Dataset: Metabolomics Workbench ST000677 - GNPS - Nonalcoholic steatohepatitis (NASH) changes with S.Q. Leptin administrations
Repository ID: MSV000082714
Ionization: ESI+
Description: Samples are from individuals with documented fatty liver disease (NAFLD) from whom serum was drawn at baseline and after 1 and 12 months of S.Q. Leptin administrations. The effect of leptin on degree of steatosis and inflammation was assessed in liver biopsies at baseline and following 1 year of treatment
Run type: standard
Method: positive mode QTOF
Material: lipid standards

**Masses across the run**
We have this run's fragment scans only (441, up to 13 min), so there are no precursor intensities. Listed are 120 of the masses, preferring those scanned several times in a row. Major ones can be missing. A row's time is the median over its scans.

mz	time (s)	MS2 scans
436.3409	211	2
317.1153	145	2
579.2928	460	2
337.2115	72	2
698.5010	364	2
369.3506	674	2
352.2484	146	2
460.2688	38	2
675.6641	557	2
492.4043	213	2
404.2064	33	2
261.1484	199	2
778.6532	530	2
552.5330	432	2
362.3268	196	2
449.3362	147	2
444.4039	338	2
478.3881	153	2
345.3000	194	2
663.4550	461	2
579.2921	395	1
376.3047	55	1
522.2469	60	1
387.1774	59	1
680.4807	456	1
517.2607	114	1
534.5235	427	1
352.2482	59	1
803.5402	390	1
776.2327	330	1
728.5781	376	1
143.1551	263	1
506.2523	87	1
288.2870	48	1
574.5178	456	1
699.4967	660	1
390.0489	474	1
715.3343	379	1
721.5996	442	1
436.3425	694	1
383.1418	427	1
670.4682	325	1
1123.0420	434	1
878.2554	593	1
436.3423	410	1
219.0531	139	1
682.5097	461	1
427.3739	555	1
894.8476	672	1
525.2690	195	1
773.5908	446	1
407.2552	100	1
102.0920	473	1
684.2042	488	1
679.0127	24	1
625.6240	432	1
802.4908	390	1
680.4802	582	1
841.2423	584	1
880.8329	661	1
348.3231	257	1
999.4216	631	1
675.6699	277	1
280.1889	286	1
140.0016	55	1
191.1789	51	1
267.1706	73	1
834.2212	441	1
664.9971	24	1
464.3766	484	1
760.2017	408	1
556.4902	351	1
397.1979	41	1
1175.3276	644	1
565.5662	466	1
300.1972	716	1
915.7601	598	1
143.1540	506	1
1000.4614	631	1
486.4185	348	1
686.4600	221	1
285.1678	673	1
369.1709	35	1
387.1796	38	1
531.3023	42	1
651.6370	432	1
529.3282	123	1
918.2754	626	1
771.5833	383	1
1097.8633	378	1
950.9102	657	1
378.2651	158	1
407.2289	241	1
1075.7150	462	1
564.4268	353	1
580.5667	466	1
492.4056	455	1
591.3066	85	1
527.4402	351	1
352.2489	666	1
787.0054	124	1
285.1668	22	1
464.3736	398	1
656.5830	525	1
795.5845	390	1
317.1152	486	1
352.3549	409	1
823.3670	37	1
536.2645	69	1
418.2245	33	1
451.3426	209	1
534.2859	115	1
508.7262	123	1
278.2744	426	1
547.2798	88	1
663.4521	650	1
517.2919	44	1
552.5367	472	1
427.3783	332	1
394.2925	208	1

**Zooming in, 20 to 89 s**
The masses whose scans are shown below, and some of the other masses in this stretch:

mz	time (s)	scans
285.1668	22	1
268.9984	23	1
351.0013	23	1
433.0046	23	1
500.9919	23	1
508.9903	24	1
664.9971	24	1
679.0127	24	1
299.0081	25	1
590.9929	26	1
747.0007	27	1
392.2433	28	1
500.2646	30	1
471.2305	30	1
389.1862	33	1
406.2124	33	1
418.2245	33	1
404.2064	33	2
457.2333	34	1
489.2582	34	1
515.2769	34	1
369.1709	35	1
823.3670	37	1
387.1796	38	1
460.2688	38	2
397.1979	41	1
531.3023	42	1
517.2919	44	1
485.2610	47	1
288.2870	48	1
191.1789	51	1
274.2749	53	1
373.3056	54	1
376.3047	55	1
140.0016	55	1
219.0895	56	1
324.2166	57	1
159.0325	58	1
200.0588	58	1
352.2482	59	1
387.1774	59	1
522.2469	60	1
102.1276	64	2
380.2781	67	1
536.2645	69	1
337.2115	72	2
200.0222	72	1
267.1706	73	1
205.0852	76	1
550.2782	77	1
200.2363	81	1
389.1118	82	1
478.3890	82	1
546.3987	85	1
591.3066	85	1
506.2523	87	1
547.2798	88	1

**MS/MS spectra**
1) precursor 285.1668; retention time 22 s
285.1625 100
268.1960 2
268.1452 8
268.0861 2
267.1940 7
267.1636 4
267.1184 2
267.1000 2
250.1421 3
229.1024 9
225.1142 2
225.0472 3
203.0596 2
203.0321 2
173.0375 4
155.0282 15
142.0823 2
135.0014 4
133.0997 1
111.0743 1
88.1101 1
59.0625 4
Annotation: Losses from the precursor: C4H8 to 229.1024.

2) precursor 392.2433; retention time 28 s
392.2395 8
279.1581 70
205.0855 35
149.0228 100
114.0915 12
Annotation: Ranked ion formulas (unconfirmed): C22H34NO5+ 0.62. Assuming C22H34NO5+: fragments: 279.1581 C16H23O4+, 205.0855 C12H13O3+, 149.0228 C8H5O3+, 114.0915 C6H12NO+.

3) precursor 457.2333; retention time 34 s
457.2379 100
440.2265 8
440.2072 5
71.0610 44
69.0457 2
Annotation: Losses from the precursor: NH3 to 440.2072. Ranked ion formulas (unconfirmed): C25H33N2O6+ 0.75; C29H33N2OS+ 0.11. Assuming C25H33N2O6+: peaks explained: 440.2072 C25H30NO6+, 71.0610 C3H7N2+, 69.0457 C3H5N2+.

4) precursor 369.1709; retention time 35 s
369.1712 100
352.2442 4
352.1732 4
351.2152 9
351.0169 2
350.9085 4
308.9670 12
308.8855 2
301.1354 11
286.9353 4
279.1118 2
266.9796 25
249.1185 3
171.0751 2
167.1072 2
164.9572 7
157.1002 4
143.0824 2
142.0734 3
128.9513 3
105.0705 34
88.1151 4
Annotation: Tentative composition C22H25O5+. Another ion of the same compound would help confirm this.

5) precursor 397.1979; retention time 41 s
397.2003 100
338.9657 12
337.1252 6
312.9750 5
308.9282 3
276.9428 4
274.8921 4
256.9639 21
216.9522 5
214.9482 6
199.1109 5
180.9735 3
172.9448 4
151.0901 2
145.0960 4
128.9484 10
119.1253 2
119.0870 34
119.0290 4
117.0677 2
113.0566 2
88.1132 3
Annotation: Ion formula C24H29O5+; adduct and structure open. A better scan would help confirm this.

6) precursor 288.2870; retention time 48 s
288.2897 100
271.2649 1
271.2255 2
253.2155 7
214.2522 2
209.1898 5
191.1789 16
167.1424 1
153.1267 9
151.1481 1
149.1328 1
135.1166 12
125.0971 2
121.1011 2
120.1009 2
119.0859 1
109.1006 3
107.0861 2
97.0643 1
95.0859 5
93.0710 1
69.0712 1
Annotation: Fragments with one fitting formula: 120.1009 C5H14NO2+, 69.0712 C5H9+. Ranked ion formulas (unconfirmed): C17H38NO2+ 0.17.

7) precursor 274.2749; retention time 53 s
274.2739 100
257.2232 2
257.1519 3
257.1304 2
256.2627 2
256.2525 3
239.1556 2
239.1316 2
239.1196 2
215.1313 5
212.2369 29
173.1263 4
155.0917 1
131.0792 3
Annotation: Ion C16H36NO2+, likely [M+H]+ of C16H35NO2; structure open. Confidence 0.81.
Annotated peaks: 212.2369 = C14H30N+ loss of C2H6O2 | 256.2627 = C16H34NO+ loss of H2O | 274.2739 = C16H36NO2+ precursor

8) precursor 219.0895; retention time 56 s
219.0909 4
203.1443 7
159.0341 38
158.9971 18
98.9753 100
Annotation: Reads as metal adduct ion. Confidence 0.71.

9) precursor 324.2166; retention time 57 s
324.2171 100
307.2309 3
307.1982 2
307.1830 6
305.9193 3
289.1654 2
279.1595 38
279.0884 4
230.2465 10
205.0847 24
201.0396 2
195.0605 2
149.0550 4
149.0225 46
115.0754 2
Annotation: Ion C18H30NO4+, likely [M+NH4]+ of C18H26O4; structure open. Confidence 0.71.
Annotated peaks: 115.0754 = C6H11O2+ | 149.0225 = C8H5O3+ | 279.1595 = C16H23O4+ loss of C2H7N | 324.2171 = C18H30NO4+ precursor

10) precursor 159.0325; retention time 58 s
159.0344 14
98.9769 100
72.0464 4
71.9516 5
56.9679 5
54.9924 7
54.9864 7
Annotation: Reads as inorganic or metal-containing ion. Confidence 0.80.

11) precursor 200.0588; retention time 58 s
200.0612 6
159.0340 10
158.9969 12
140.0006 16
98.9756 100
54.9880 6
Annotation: Probably not a sample metabolite as such: calcium adduct ion, CaC7H14NO3+. Confidence 0.58.

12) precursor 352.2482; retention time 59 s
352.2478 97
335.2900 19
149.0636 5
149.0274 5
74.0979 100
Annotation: Ion formula C20H34NO4+; adduct and structure open. A better scan would help confirm this. Confidence 0.94.
Annotated peaks: 74.0979 = C4H12N+ | 352.2478 = C20H34NO4+ precursor

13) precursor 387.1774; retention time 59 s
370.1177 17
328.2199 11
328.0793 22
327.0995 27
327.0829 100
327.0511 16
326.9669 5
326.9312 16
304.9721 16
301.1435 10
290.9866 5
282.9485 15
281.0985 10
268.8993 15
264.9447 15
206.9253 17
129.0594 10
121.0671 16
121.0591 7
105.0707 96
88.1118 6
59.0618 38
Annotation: Fragments with one fitting formula: 88.1118 C5H14N+, 59.0618 C2H7N2+.

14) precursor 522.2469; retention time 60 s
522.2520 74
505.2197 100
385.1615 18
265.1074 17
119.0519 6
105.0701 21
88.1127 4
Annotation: Losses from the precursor: NH3 to 505.2197. Fragments with one fitting formula: 105.0701 C8H9+. Ranked ion formulas (unconfirmed): C25H41NNaO7S+ 0.42; C25H36N3O9+ 0.14; C26H40N3O4S2+ 0.09.

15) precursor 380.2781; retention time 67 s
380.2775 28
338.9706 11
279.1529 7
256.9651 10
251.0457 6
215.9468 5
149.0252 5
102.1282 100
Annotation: Fragments with one fitting formula: 102.1282 C6H16N+. Ranked ion formulas (unconfirmed): C22H38NO4+ 0.20.

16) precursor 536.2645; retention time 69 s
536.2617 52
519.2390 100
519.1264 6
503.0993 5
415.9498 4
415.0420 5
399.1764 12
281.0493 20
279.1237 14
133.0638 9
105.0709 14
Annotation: Losses from the precursor: NH3 to 519.2390. Ranked ion formulas (unconfirmed): C29H39NNaO7+ 0.10.

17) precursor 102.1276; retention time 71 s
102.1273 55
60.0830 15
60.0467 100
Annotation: Tentative composition C6H16N+.

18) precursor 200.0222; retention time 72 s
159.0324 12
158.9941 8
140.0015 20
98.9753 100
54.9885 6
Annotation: Probably not a sample metabolite as such: calcium adduct ion, CaC6H10NO4+. Confidence 0.80.

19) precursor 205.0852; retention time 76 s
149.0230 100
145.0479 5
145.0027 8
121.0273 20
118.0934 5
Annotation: [M+H-H2O]+ of C12H14O4; probably Monobutyl phthalate, CCCCOC(=O)c1ccccc1C(=O)O or a near isomer. Confidence 0.85. Class: Benzene and substituted derivatives.
Structure candidates for C12H14O4 [M+H-H2O]+, most likely first: Monobutyl phthalate, CCCCOC(=O)c1ccccc1C(=O)O: 0.47 | other: 0.53
Annotated peaks: 121.0273 = C7H5O2+ loss of C5H8O | 149.0230 = C8H5O3+ loss of C4H8

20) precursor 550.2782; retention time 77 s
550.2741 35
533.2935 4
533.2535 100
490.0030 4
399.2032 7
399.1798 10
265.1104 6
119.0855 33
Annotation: Tentative composition C32H40NO7+. Confidence 0.58.
Annotated peaks: 119.0855 = C9H11+ | 399.1798 = C23H27O6+ loss of C9H13NO | 533.2535 = C32H37O7+ loss of NH3 | 550.2741 = C32H40NO7+ precursor

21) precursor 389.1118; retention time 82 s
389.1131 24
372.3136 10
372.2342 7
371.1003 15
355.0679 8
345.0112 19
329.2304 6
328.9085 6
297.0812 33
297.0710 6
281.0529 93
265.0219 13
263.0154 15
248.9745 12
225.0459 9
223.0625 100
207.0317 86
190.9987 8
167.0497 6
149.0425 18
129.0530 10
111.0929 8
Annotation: Reads as siloxane background ion. Confidence 0.95.

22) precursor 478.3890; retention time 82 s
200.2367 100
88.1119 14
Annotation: Fragments with one fitting formula: 88.1119 C5H14N+. Ranked ion formulas (unconfirmed): C29H52NO4+ 0.41.

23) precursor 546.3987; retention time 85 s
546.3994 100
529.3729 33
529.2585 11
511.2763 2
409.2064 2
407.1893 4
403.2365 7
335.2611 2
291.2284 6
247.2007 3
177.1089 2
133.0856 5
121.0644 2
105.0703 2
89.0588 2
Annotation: Tentative composition C29H56NO8+. A better scan would help confirm this. Confidence 0.73.
Structure candidates for C29H52O8 [M+NH4]+, most likely first: CCCCCCCCCc1ccc(OCCOCCOCCOCCOCCOCCOCCO)cc1: 0.13 | CCCCCCC(C)(C)c1ccc(OCCOCCOCCOCCOCCOCCOCCO)cc1: 0.03 | other: 0.84
Annotated peaks: 105.0703 = C8H9+ | 121.0644 = C8H9O+ | 529.3729 = C29H53O8+ loss of NH3 | 546.3994 = C29H56NO8+ precursor

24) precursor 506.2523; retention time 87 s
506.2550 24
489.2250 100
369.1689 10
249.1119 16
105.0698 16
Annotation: Tentative composition C30H36NO6+. Confidence 0.57.
Annotated peaks: 105.0698 = C8H9+ | 249.1119 = C14H17O4+ | 369.1689 = C22H25O5+ loss of C8H11NO | 489.2250 = C30H33O6+ loss of NH3 | 506.2550 = C30H36NO6+ precursor

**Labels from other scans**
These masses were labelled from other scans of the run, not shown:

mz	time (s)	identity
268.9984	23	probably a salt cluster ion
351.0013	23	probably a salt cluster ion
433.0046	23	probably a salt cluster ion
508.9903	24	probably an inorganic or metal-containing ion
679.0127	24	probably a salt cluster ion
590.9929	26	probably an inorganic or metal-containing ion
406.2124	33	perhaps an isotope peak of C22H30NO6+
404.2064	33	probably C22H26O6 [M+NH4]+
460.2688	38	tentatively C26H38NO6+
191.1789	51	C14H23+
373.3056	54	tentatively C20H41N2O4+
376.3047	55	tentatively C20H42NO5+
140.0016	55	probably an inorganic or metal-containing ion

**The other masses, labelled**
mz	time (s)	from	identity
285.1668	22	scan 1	no label
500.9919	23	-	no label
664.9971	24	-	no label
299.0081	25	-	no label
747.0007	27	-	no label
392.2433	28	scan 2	no label
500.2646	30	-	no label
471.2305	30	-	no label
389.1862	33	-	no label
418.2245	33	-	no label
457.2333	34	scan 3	no label
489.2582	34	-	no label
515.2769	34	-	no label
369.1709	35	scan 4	tentatively C22H25O5+
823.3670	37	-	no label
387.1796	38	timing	probably [M+H]+ of the molecule that gives 404.2064 (C22H26O6)
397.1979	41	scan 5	probably C24H29O5+
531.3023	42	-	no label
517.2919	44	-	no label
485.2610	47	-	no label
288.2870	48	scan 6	no label
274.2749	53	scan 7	probably C16H35NO2 [M+H]+
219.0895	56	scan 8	probably a metal adduct ion
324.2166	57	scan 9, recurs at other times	probably C18H26O4 [M+NH4]+ (perhaps background, or a peak's tail)
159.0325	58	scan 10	probably an inorganic or metal-containing ion
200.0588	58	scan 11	probably a calcium adduct ion
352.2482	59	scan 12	probably C20H34NO4+
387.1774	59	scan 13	no label
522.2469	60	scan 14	no label
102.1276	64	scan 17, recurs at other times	tentatively C6H16N+ (perhaps background, or a peak's tail)
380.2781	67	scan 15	no label
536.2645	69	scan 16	no label
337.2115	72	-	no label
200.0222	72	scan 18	probably a calcium adduct ion
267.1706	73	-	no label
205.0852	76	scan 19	likely Monobutyl phthalate or an isomer, C12H14O4 [M+H-H2O]+, usually a lab contaminant
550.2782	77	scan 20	tentatively C32H40NO7+
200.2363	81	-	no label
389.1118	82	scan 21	probably a siloxane background ion
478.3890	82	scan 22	no label
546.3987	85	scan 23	tentatively C29H56NO8+
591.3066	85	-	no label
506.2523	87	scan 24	tentatively C30H36NO6+
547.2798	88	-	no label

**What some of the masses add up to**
- At 33 s, 2 masses probably come from one molecule, C22H26O6: 404.2064 [M+NH4]+ and 387.1796 [M+H]+.